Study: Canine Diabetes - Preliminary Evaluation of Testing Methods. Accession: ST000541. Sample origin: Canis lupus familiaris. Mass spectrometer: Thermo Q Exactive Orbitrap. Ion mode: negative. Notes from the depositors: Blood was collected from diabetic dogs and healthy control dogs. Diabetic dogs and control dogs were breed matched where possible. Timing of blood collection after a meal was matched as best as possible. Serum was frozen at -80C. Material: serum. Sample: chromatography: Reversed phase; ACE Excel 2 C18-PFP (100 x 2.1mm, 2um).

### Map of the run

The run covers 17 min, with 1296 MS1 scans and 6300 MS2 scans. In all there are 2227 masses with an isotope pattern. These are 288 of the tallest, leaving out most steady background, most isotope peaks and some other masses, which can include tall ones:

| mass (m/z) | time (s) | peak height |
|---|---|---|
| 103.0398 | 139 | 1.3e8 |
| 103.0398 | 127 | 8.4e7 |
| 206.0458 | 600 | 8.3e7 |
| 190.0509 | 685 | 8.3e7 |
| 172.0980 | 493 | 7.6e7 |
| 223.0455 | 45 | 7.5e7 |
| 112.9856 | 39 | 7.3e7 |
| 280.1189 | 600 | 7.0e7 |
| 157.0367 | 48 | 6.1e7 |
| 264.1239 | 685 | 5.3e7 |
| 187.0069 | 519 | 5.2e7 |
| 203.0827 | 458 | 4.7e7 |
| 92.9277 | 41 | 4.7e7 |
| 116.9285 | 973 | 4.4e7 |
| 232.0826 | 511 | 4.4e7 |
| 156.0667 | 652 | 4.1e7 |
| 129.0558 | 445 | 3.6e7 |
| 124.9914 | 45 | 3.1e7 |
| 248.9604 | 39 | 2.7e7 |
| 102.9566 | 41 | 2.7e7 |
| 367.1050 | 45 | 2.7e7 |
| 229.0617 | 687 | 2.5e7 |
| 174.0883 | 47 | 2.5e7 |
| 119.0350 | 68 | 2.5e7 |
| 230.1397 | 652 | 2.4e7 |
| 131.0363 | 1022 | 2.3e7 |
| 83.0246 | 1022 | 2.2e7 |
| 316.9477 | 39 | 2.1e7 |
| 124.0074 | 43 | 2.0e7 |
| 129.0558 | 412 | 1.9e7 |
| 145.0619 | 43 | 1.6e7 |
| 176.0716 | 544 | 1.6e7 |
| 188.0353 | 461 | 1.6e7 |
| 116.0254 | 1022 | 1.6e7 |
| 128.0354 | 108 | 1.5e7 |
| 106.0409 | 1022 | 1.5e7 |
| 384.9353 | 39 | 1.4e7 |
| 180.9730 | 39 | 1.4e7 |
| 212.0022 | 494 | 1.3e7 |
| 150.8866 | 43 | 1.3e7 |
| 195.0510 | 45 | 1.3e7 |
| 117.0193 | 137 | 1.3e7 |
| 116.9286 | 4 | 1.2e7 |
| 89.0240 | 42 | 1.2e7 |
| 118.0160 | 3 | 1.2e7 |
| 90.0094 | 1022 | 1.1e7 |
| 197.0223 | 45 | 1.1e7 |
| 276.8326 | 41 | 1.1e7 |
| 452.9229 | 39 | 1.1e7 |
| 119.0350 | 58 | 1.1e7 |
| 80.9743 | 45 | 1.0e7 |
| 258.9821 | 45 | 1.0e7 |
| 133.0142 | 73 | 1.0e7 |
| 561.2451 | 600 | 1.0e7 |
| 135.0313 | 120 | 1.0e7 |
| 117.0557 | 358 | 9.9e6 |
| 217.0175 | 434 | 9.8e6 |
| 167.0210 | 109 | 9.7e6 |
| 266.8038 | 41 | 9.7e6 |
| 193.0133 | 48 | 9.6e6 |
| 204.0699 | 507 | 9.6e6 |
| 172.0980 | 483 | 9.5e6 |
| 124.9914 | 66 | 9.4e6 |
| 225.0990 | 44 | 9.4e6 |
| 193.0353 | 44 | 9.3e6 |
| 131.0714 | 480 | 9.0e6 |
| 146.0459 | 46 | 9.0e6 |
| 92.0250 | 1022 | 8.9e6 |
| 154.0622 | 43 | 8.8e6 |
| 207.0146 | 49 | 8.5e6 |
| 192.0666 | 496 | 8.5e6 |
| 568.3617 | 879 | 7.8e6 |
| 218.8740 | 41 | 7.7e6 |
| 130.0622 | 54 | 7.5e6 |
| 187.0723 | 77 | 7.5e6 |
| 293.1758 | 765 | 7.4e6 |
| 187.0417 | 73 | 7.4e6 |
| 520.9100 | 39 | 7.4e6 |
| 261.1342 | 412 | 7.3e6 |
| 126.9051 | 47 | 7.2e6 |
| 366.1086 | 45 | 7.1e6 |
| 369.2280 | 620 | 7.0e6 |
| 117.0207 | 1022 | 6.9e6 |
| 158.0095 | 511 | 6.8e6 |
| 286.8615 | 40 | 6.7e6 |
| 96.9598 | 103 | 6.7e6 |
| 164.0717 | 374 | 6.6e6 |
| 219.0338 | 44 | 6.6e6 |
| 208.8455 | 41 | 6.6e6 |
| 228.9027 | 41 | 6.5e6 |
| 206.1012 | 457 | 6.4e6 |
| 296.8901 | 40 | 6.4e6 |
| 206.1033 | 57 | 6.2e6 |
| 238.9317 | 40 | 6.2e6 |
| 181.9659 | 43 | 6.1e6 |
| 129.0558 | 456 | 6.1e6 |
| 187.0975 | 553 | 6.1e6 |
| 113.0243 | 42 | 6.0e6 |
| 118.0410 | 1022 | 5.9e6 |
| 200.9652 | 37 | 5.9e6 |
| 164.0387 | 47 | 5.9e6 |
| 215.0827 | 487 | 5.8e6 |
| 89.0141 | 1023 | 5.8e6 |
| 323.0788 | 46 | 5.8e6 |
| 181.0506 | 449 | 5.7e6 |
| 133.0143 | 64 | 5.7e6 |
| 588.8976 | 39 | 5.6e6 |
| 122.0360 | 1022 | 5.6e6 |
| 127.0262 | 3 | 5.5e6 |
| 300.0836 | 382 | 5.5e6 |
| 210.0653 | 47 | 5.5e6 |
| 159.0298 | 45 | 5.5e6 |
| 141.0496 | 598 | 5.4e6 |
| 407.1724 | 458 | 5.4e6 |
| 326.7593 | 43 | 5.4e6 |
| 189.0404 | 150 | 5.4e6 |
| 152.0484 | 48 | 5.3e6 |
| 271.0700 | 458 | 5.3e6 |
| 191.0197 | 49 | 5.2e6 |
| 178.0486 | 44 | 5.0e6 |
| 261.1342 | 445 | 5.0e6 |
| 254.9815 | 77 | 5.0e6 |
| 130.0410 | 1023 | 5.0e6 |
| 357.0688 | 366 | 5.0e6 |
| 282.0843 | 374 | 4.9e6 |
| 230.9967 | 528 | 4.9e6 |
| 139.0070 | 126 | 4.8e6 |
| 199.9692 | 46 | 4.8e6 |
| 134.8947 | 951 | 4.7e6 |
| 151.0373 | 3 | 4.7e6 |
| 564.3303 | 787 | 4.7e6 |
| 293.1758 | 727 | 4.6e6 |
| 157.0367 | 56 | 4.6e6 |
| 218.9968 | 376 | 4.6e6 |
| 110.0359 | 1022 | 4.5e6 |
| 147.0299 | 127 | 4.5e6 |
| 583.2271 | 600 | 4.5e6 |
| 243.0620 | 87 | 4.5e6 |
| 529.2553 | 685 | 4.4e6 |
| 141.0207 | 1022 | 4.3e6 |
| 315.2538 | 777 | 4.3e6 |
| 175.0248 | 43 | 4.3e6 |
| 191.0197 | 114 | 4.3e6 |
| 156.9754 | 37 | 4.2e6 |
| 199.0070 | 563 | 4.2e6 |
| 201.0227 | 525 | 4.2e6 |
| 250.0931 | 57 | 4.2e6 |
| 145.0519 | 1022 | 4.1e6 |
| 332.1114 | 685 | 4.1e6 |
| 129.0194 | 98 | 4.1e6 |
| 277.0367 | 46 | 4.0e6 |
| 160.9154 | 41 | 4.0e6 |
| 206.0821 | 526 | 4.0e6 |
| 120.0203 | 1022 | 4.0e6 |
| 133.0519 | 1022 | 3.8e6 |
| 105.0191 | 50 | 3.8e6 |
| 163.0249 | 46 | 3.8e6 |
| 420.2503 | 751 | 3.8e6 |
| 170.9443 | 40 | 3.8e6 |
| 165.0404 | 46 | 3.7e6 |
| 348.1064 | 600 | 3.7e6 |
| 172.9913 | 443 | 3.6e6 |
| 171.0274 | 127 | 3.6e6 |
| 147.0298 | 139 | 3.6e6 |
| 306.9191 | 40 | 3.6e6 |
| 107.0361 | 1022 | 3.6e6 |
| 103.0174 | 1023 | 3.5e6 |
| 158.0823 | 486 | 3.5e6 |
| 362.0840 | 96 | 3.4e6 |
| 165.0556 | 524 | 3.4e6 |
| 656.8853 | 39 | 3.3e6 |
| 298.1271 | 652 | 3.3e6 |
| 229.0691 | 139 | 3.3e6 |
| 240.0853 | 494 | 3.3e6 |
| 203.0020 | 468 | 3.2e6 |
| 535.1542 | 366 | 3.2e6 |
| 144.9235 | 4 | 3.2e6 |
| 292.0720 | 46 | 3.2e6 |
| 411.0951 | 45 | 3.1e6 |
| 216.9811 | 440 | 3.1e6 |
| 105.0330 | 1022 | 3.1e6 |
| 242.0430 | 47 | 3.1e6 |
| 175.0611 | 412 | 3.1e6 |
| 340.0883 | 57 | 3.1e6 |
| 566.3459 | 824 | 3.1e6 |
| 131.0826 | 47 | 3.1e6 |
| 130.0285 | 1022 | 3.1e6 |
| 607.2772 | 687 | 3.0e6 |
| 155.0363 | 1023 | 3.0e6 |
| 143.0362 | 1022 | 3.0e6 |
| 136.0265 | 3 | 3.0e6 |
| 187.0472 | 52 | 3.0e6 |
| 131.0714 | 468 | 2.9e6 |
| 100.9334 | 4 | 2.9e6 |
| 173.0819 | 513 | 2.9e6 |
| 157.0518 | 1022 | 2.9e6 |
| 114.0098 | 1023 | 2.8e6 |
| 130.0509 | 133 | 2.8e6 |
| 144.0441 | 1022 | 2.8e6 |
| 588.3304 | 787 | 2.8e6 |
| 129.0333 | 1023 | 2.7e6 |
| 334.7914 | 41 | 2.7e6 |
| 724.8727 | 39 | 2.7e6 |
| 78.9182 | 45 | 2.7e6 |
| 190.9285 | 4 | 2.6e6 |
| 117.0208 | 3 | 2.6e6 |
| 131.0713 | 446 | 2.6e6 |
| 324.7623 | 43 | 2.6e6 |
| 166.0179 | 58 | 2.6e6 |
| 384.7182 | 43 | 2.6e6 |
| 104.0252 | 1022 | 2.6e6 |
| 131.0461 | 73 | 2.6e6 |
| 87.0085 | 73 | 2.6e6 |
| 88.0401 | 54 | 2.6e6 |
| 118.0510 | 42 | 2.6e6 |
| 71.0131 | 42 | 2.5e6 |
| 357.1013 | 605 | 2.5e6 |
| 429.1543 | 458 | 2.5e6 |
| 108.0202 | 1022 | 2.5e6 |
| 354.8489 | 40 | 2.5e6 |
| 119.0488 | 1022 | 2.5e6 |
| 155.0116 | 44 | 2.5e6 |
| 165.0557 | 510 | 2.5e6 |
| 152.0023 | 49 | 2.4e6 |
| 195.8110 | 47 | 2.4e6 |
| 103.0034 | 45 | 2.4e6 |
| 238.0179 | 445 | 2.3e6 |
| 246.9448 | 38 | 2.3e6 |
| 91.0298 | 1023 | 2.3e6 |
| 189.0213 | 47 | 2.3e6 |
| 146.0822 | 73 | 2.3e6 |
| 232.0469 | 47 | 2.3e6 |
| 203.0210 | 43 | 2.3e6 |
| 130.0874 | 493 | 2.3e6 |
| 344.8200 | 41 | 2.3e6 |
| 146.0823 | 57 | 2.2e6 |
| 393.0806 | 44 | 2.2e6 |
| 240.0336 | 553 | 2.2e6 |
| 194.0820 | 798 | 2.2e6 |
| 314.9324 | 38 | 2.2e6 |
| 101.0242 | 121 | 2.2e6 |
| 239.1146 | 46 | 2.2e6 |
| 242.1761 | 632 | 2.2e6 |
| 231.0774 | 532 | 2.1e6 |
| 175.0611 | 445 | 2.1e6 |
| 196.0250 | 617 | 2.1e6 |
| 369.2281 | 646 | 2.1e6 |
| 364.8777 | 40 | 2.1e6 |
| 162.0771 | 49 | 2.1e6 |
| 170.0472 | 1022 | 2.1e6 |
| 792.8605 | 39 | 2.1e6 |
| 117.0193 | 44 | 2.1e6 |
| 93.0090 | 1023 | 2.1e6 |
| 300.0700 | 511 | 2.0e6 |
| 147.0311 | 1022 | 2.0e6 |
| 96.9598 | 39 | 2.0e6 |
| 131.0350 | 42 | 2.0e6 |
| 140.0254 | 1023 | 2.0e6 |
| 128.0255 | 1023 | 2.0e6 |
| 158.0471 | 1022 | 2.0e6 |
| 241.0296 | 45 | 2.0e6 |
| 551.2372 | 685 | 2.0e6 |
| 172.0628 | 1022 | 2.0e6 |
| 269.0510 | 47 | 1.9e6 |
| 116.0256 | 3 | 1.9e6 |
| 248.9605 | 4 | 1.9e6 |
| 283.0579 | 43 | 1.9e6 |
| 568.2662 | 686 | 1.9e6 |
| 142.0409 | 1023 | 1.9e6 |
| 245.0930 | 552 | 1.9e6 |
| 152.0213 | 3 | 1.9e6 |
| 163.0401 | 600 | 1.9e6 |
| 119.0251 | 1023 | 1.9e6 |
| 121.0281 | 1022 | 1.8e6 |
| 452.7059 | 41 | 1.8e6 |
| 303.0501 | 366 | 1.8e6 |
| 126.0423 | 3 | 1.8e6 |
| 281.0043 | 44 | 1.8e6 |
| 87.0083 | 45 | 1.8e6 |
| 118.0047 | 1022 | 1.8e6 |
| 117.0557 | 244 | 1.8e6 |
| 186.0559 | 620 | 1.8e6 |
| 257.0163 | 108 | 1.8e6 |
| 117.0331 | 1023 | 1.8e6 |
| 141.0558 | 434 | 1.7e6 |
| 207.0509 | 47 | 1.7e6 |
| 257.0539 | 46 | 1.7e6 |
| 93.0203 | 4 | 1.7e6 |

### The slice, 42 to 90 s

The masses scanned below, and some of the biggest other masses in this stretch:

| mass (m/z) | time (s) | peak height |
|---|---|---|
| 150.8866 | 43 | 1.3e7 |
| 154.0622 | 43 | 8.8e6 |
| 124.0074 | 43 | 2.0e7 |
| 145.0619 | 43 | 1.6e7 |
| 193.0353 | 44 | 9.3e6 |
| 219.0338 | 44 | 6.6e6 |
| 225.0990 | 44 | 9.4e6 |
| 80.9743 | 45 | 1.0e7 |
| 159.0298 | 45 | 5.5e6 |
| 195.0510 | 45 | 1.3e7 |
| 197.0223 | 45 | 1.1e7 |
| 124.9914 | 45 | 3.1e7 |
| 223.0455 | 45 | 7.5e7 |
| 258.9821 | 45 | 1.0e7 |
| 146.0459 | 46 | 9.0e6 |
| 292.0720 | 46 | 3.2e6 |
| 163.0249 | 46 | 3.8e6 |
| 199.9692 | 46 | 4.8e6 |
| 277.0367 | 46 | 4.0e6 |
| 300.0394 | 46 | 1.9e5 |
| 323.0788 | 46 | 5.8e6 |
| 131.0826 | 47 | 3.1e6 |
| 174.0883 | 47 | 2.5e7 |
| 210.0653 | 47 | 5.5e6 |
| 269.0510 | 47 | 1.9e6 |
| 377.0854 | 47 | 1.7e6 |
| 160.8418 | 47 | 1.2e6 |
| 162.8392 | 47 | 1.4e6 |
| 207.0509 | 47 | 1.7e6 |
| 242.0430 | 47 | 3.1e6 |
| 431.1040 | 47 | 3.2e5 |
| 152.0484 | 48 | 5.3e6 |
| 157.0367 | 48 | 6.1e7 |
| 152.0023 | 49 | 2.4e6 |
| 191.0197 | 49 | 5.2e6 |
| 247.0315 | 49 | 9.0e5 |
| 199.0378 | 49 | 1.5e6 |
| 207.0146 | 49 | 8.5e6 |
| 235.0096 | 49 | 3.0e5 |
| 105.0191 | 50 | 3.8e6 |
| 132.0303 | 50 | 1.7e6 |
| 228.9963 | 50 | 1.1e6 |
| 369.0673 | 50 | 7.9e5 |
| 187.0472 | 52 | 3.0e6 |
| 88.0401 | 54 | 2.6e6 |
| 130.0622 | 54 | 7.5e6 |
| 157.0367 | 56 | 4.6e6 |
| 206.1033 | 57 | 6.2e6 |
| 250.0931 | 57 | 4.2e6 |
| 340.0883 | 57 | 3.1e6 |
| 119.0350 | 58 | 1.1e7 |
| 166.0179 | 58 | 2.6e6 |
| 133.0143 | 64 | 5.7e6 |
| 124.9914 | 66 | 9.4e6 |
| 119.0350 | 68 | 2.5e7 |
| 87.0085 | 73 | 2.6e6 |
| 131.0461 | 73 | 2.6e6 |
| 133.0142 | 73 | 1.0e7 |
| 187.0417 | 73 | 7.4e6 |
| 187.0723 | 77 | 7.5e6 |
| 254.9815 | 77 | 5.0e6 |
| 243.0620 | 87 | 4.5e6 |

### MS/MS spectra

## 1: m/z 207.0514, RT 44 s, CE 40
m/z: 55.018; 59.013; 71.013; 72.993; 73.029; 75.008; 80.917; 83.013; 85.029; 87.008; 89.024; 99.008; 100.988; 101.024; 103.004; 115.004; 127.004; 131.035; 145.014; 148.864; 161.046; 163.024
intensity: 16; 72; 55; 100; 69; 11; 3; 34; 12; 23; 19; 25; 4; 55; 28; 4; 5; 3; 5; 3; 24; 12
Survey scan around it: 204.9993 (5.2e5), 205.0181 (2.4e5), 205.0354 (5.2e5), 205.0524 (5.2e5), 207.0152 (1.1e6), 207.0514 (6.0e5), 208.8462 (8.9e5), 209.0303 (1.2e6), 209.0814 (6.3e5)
Ion formula C7H11O7-; adduct and structure open.
Peaks: 55.018 C3H3O-; 59.013 C2H3O2-; 71.013 C3H3O2-; 72.993 C2HO3-; 73.029 C3H5O2-; 75.008 C2H3O3-; 83.013 C4H3O2-; 85.029 C4H5O2-; 87.008 C3H3O3-; 89.024 C3H5O3-; 99.008 C4H3O3-; 101.024 C4H5O3-; 103.004 C3H3O4-; 115.004 C4H3O4-; 127.004 C5H3O4-; 145.014 C5H5O5-; 161.046 C6H9O5-; 163.024 C5H7O6-

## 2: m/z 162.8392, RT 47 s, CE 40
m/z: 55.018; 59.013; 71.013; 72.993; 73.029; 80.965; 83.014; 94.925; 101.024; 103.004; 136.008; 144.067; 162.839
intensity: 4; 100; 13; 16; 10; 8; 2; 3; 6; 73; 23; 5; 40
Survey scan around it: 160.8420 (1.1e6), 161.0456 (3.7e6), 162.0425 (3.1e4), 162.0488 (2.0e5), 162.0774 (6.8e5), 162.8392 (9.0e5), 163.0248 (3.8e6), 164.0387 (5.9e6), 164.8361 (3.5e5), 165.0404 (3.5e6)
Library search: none. No formula scored well. The spectrum may be mixed.

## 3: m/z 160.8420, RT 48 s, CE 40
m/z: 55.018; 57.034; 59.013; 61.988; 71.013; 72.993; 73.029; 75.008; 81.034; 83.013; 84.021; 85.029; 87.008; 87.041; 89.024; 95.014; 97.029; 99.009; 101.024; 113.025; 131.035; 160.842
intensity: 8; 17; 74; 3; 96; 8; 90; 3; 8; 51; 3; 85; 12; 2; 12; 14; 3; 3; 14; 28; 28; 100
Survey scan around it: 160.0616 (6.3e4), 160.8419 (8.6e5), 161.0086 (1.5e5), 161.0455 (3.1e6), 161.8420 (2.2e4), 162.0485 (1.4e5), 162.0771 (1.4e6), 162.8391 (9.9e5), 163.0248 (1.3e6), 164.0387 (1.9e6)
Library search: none. No formula scored well. The spectrum may be mixed.

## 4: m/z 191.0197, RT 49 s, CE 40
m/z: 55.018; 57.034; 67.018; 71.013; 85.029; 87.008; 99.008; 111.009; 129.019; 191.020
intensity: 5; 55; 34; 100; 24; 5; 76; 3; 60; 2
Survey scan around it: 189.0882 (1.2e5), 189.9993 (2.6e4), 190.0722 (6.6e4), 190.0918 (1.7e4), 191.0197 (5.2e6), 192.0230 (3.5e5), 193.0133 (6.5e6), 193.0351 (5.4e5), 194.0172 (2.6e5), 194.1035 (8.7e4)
Tentatively Citric acid, O=C(O)CC(O)(CC(=O)O)C(=O)O (C6H8O7, [M-H]-).
Possible structures for C6H8O7 [M-H]- (probability): Citric acid, O=C(O)CC(O)(CC(=O)O)C(=O)O: 65%; Glucaro-1,4-lactone, O=C1OC(C(O)C(=O)O)C(O)C1O: 5%; none of these: 30%
Peaks: 55.018 C3H3O-; 57.034 C3H5O-; 67.018 C4H3O-; 71.013 C3H3O2-; 85.029 C4H5O2-; 87.008 C3H3O3-; 99.008 C4H3O3-; 129.019 C5H5O4-; 191.020 precursor

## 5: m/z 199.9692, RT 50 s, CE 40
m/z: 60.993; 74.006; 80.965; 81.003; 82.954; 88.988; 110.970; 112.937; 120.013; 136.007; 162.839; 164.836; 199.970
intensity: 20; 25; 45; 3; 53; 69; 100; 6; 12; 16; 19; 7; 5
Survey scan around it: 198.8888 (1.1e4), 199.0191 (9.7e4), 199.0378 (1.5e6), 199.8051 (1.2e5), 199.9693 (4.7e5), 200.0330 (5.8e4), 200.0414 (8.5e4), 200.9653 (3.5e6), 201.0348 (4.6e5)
Ion formula C3H6NO5S2-; adduct and structure open. Class: Carboxylic acids and derivatives.
Peaks: 60.993 CHO3-; 74.006 C2H4NS-; 80.965 HO3S-; 88.988 C2HO4-; 112.937 HO3S2-; 120.013 C3H6NO2S-; 136.007 C3H6NO3S-; 199.970 precursor

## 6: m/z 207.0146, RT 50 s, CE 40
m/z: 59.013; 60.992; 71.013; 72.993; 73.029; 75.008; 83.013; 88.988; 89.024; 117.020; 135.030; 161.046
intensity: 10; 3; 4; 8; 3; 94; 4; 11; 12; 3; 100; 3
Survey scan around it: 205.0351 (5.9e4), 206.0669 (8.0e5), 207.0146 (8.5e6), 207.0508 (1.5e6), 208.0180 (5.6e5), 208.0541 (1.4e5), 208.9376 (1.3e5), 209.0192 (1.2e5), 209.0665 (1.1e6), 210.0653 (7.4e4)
Ion C6H7O8-, likely [M-H]- of C6H8O8; structure open.
Possible structures for C6H8O8 [M-H]- (probability): 3,4-dihydroxy-2-oxalooxybutanoic acid, O=C(O)C(=O)OC(C(=O)O)C(O)CO: 37%; 2,3-dihydroxy-4-oxalooxybutanoic acid, O=C(O)C(=O)OCC(O)C(O)C(=O)O (in silico): 7%; 2,4-dihydroxy-3-oxalooxybutanoic acid, O=C(O)C(=O)OC(CO)C(O)C(=O)O (in silico): 3%; none of these: 53%
Peaks: 59.013 C2H3O2-; 71.013 C3H3O2-; 72.993 C2HO3-; 75.008 C2H3O3-; 88.988 C2HO4-; 89.024 C3H5O3-; 135.030 C4H7O5-

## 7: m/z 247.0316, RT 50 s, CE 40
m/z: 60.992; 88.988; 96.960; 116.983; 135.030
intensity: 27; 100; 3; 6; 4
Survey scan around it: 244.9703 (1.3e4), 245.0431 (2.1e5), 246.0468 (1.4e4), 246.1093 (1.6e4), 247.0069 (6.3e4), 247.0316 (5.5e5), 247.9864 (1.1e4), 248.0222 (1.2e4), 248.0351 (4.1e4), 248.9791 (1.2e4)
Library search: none. Formula candidates: C6H15O6S2- 0.21.

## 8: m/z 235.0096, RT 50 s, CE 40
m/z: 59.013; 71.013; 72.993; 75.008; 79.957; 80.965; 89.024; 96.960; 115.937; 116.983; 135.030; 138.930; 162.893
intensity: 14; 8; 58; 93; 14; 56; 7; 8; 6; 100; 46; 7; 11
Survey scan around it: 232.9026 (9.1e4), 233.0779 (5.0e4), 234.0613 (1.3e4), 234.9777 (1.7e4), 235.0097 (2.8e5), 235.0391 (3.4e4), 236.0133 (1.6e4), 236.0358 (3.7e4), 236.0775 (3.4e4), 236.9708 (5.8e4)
Tentative composition C7H7O9-.
Peaks: 59.013 C2H3O2-; 71.013 C3H3O2-; 72.993 C2HO3-; 75.008 C2H3O3-; 89.024 C3H5O3-; 116.983 C3HO5-; 135.030 C4H7O5-

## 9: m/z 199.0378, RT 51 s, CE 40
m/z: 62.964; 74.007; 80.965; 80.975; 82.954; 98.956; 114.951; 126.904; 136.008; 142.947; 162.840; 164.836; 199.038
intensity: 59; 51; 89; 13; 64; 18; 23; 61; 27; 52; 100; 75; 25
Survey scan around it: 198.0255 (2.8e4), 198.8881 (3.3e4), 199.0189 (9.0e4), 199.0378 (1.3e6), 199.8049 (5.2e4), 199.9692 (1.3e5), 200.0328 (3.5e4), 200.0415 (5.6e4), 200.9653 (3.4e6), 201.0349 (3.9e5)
Likely inorganic or metal-containing ion.

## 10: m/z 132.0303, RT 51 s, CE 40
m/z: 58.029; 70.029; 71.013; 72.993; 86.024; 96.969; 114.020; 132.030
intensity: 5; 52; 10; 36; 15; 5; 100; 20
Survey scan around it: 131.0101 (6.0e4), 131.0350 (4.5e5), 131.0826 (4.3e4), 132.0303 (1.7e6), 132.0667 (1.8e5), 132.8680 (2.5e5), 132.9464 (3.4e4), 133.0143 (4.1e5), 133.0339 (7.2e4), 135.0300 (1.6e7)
Ion formula C4H6NO4-; adduct and structure open.
Peaks: 58.029 C2H4NO-; 70.029 C3H4NO-; 71.013 C3H3O2-; 72.993 C2HO3-; 86.024 C3H4NO2-; 114.020 C4H4NO3-; 132.030 precursor

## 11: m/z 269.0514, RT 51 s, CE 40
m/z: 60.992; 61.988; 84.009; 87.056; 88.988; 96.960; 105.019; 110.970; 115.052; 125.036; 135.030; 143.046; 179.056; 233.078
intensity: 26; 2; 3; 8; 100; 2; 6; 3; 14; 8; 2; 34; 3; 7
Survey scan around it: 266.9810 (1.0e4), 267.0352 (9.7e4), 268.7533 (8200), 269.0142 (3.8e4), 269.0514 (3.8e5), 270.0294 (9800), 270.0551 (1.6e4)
Ion formula C8H13O10-; adduct and structure open. A better scan would help confirm this.
Peaks: 60.992 CHO3-; 88.988 C2HO4-; 105.019 C3H5O4-

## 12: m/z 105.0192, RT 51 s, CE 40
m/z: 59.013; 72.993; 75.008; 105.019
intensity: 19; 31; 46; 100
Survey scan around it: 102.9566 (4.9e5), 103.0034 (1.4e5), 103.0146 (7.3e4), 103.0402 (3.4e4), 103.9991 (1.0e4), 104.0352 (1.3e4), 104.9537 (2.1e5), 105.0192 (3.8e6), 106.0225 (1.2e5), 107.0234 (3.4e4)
Ion formula C3H5O4-; adduct and structure open.
Peaks: 59.013 C2H3O2-; 72.993 C2HO3-; 75.008 C2H3O3-; 105.019 precursor

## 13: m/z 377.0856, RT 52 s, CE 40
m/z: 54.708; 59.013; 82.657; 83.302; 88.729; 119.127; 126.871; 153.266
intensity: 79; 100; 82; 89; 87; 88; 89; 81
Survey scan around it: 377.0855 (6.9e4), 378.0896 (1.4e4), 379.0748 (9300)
Tentative composition C11H22O12P-. Some main peaks are unassigned, so the spectrum may be mixed.

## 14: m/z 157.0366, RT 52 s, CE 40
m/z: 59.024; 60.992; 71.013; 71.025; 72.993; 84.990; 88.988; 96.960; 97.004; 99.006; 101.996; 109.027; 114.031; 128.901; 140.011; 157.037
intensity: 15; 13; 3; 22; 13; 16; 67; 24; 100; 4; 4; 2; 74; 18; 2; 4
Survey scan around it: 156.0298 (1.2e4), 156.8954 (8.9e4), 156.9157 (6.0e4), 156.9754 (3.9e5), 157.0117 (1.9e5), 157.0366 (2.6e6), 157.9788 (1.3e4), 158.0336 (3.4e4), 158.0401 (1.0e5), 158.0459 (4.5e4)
Tentatively Allantoin, NC(=O)NC1N=C(O)N=C1O (C4H6N4O3, [M-H]-).
Possible structures for C4H6N4O3 [M-H]- (probability): Allantoin, NC(=O)NC1N=C(O)N=C1O: 51%; 6-amino-5-nitroso-1,3-diazinane-2,4-dione, NC1NC(=O)NC(=O)C1N=O: 4%; (5-hydroxy-2-oxo-1H-imidazol-3-yl)urea, NC(=O)Nn1cc(O)[nH]c1=O: 3%; none of these: 42%
Peaks: 60.992 CHO3-; 71.025 C2H3N2O-; 72.993 C2HO3-; 97.004 C3HN2O2-; 114.031 C3H4N3O2-; 157.037 precursor

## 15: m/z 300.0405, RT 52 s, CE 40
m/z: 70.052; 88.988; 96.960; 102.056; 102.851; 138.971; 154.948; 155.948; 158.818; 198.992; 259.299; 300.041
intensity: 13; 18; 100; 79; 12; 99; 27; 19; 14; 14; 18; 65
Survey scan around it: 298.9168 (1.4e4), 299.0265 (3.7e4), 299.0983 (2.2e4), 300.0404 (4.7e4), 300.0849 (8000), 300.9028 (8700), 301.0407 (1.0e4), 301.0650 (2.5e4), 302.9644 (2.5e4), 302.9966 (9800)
Ion C8H14NO9S-, likely [M-H]- of C8H15NO9S; structure open.
Possible structures for C8H15NO9S [M-H]- (probability): N-Acetylglucosamine 6-sulfate, CC(=O)NC1C(O)OC(COS(=O)(=O)O)C(O)C1O: 41%; CC(=O)NC1C(O)OC(CO)C(OS(=O)(=O)O)C1O: 17%; N-Acetylgalactosamine 6-sulfate, CC(=O)NC(C=O)C(O)C(O)C(O)COS(=O)(=O)O: 5%; CC(=O)NC1C(O)OC(CO)C(O)(S(=O)(=O)O)C1O: 4%; CC(=O)NC(C=O)C(O)C(O)C(O)C(O)S(=O)(=O)O: 4%; none of these: 29%
Peaks: 88.988 C2HO4-; 96.960 HO4S-; 102.056 C4H8NO2-; 138.971 C2H3O5S-; 198.992 C4H7O7S-; 300.041 precursor

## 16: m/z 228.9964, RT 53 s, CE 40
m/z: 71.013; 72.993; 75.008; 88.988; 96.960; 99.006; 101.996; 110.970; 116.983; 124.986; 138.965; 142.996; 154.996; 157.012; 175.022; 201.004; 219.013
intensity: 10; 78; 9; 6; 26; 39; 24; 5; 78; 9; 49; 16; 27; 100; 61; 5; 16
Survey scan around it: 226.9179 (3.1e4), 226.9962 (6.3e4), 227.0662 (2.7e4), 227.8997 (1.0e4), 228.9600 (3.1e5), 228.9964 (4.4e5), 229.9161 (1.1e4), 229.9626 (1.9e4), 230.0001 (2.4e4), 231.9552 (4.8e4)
Comes out with scan 6, and the two masses fit one molecule, C6H8O8, as [M-H]- there and [M+Na-2H]- here. That would make the ion C6H6NaO8-.
Peaks: 71.013 C3H3O2-; 72.993 C2HO3-; 75.008 C2H3O3-; 88.988 C2HO4-; 99.006 C2H4NaO3-; 110.970 C2NaO4-; 116.983 C3HO5-; 124.986 C3H2NaO4-; 138.965 C3NaO5-; 142.996 C3H4NaO5-; 154.996 C4H4NaO5-; 157.012 C4H6NaO5-

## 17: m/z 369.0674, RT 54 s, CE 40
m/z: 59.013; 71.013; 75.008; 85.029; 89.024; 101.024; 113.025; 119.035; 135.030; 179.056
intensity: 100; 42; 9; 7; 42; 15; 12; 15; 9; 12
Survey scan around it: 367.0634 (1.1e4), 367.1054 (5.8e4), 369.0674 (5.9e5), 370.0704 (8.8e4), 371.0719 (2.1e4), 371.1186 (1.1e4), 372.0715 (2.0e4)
Ion C12H17O13-, likely [M-H]- of C12H18O13; structure open.
Peaks: 59.013 C2H3O2-; 71.013 C3H3O2-; 75.008 C2H3O3-; 85.029 C4H5O2-; 89.024 C3H5O3-; 101.024 C4H5O3-; 113.025 C5H5O3-; 119.035 C4H7O4-; 135.030 C4H7O5-; 179.056 C6H11O6-

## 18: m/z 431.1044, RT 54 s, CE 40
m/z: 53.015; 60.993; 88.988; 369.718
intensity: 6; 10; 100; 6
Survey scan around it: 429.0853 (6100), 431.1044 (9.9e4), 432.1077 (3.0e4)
Tentative composition C14H23O15-.
Peaks: 60.993 CHO3-; 88.988 C2HO4-

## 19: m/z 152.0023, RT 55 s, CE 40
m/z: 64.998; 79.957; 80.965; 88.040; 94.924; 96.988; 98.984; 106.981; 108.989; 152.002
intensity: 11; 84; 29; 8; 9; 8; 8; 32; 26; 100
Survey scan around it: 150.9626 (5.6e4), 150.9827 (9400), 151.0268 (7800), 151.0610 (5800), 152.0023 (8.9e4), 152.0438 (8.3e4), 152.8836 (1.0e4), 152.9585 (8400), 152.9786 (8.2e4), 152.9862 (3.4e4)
Ion C3H6NO4S-, likely [M-H]- of C3H7NO4S; structure open. Class: Organic sulfonic acids and derivatives.
Possible structures for C3H7NO4S [M-H]- (probability): 2-formamidoethanesulfonic acid, O=CNCCS(=O)(=O)O (in silico): 19%; none of these: 81%
Peaks: 80.965 HO3S-; 88.040 C3H6NO2-; 106.981 C2H3O3S-; 152.002 precursor

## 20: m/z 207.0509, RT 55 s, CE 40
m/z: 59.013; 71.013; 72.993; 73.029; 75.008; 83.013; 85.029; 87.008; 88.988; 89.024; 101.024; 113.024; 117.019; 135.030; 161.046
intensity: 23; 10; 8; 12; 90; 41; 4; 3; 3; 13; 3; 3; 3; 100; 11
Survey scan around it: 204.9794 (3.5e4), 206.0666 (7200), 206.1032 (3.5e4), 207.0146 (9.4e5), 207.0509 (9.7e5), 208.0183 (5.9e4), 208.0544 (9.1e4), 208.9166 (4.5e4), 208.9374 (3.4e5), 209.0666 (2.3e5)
Ion formula C7H11O7-; adduct and structure open.
Peaks: 59.013 C2H3O2-; 71.013 C3H3O2-; 72.993 C2HO3-; 73.029 C3H5O2-; 75.008 C2H3O3-; 83.013 C4H3O2-; 89.024 C3H5O3-; 135.030 C4H7O5-; 161.046 C6H9O5-

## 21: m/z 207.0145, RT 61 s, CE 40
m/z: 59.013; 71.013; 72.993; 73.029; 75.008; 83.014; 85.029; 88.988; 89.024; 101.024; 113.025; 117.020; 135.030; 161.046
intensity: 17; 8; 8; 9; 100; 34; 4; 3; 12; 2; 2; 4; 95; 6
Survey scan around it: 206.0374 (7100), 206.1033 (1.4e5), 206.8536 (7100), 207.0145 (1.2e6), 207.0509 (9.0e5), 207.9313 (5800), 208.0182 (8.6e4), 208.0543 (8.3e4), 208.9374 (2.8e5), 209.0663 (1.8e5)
Ion C6H7O8-, likely [M-H]- of C6H8O8; structure open.
Possible structures for C6H8O8 [M-H]- (probability): 3,4-dihydroxy-2-oxalooxybutanoic acid, O=C(O)C(=O)OC(C(=O)O)C(O)CO: 37%; 2,3-dihydroxy-4-oxalooxybutanoic acid, O=C(O)C(=O)OCC(O)C(O)C(=O)O (in silico): 7%; 2,4-dihydroxy-3-oxalooxybutanoic acid, O=C(O)C(=O)OC(CO)C(O)C(=O)O (in silico): 3%; none of these: 53%
Peaks: 59.013 C2H3O2-; 71.013 C3H3O2-; 72.993 C2HO3-; 73.029 C3H5O2-; 75.008 C2H3O3-; 83.014 C4H3O2-; 89.024 C3H5O3-; 117.020 C4H5O4-; 135.030 C4H7O5-

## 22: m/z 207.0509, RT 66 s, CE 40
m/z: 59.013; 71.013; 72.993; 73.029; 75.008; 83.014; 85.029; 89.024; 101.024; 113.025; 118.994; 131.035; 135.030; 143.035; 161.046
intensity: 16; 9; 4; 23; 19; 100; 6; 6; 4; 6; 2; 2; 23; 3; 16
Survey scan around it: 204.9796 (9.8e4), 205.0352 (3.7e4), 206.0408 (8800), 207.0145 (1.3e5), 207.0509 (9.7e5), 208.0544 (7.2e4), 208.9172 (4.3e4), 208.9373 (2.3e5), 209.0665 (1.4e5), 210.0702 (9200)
Ion formula C7H11O7-; adduct and structure open.
Peaks: 59.013 C2H3O2-; 71.013 C3H3O2-; 73.029 C3H5O2-; 75.008 C2H3O3-; 83.014 C4H3O2-; 85.029 C4H5O2-; 89.024 C3H5O3-; 113.025 C5H5O3-; 135.030 C4H7O5-; 161.046 C6H9O5-

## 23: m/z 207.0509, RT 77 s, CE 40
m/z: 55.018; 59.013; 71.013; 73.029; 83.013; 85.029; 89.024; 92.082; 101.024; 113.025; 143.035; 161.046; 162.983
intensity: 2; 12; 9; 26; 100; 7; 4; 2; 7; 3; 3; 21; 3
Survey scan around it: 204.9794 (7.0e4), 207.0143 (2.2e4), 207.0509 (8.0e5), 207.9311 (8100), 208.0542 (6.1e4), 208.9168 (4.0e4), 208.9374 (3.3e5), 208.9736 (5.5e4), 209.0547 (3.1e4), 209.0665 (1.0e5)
Ion formula C7H11O7-; adduct and structure open.
Peaks: 59.013 C2H3O2-; 71.013 C3H3O2-; 73.029 C3H5O2-; 83.013 C4H3O2-; 85.029 C4H5O2-; 101.024 C4H5O3-; 161.046 C6H9O5-

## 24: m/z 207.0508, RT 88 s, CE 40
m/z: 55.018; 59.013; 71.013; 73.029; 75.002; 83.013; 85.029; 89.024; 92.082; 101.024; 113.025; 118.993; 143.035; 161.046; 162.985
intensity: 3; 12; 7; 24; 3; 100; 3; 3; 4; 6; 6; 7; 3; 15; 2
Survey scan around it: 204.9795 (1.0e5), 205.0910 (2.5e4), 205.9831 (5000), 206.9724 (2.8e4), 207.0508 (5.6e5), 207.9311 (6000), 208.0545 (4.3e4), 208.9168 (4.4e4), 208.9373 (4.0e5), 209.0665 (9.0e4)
Ion formula C7H11O7-; adduct and structure open.
Peaks: 59.013 C2H3O2-; 71.013 C3H3O2-; 73.029 C3H5O2-; 83.013 C4H3O2-; 101.024 C4H5O3-; 113.025 C5H5O3-; 161.046 C6H9O5-

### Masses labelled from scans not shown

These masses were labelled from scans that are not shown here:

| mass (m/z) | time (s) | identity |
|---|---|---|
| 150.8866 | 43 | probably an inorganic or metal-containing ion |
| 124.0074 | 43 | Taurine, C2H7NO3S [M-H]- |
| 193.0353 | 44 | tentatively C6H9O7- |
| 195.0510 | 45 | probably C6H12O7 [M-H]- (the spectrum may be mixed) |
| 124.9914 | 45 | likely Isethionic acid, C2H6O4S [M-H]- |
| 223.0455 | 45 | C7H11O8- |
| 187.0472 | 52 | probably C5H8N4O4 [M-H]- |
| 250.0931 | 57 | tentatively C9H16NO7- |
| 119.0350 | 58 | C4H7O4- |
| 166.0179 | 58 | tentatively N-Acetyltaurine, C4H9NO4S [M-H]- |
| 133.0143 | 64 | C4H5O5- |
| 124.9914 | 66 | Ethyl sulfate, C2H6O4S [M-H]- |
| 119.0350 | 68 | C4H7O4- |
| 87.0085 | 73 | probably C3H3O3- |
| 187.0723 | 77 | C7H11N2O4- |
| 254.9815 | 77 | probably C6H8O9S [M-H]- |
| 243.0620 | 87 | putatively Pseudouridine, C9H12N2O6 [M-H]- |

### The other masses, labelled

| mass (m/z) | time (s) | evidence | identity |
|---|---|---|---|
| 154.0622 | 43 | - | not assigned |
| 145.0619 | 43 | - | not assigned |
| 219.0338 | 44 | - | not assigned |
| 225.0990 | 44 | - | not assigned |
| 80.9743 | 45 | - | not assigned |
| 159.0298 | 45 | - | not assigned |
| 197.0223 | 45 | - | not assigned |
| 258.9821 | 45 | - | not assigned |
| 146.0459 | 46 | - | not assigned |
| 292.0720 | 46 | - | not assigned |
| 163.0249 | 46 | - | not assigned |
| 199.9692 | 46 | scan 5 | C3H6NO5S2- |
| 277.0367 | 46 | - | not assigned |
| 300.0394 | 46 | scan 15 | probably C8H15NO9S [M-H]- |
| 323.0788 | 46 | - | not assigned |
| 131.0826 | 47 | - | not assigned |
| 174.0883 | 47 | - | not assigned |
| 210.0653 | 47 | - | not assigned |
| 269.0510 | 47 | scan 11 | probably C8H13O10- |
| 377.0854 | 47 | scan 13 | tentatively C11H22O12P- (the spectrum may be mixed) |
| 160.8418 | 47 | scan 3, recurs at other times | not assigned (perhaps background, or a peak's tail) |
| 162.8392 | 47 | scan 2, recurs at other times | not assigned (perhaps background, or a peak's tail) |
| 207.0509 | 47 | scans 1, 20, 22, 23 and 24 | C7H11O7- |
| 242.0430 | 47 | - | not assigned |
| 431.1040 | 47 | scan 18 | tentatively C14H23O15- |
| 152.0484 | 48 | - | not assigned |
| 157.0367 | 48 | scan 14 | tentatively Allantoin, C4H6N4O3 [M-H]- |
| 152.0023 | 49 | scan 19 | probably C3H7NO4S [M-H]- |
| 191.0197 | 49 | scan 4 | tentatively Citric acid, C6H8O7 [M-H]- |
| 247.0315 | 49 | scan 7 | not assigned |
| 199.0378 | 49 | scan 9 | probably an inorganic or metal-containing ion |
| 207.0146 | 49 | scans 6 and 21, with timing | probably [M-H]- of the molecule that gives 228.9963 (C6H8O8) |
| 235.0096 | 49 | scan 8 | tentatively C7H7O9- |
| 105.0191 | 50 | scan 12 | C3H5O4- |
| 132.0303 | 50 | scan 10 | C4H6NO4- |
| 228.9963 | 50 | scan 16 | probably C6H8O8 [M+Na-2H]- |
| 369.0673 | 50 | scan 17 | probably C12H18O13 [M-H]- |
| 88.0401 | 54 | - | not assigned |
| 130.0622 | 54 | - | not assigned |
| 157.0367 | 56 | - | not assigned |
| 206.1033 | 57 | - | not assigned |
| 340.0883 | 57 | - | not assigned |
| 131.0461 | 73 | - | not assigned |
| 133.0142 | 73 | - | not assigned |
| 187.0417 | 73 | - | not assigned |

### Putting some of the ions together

- At 50 s, 2 masses probably come from one molecule, C6H8O8: 228.9963 [M+Na-2H]- and 207.0146 [M-H]-.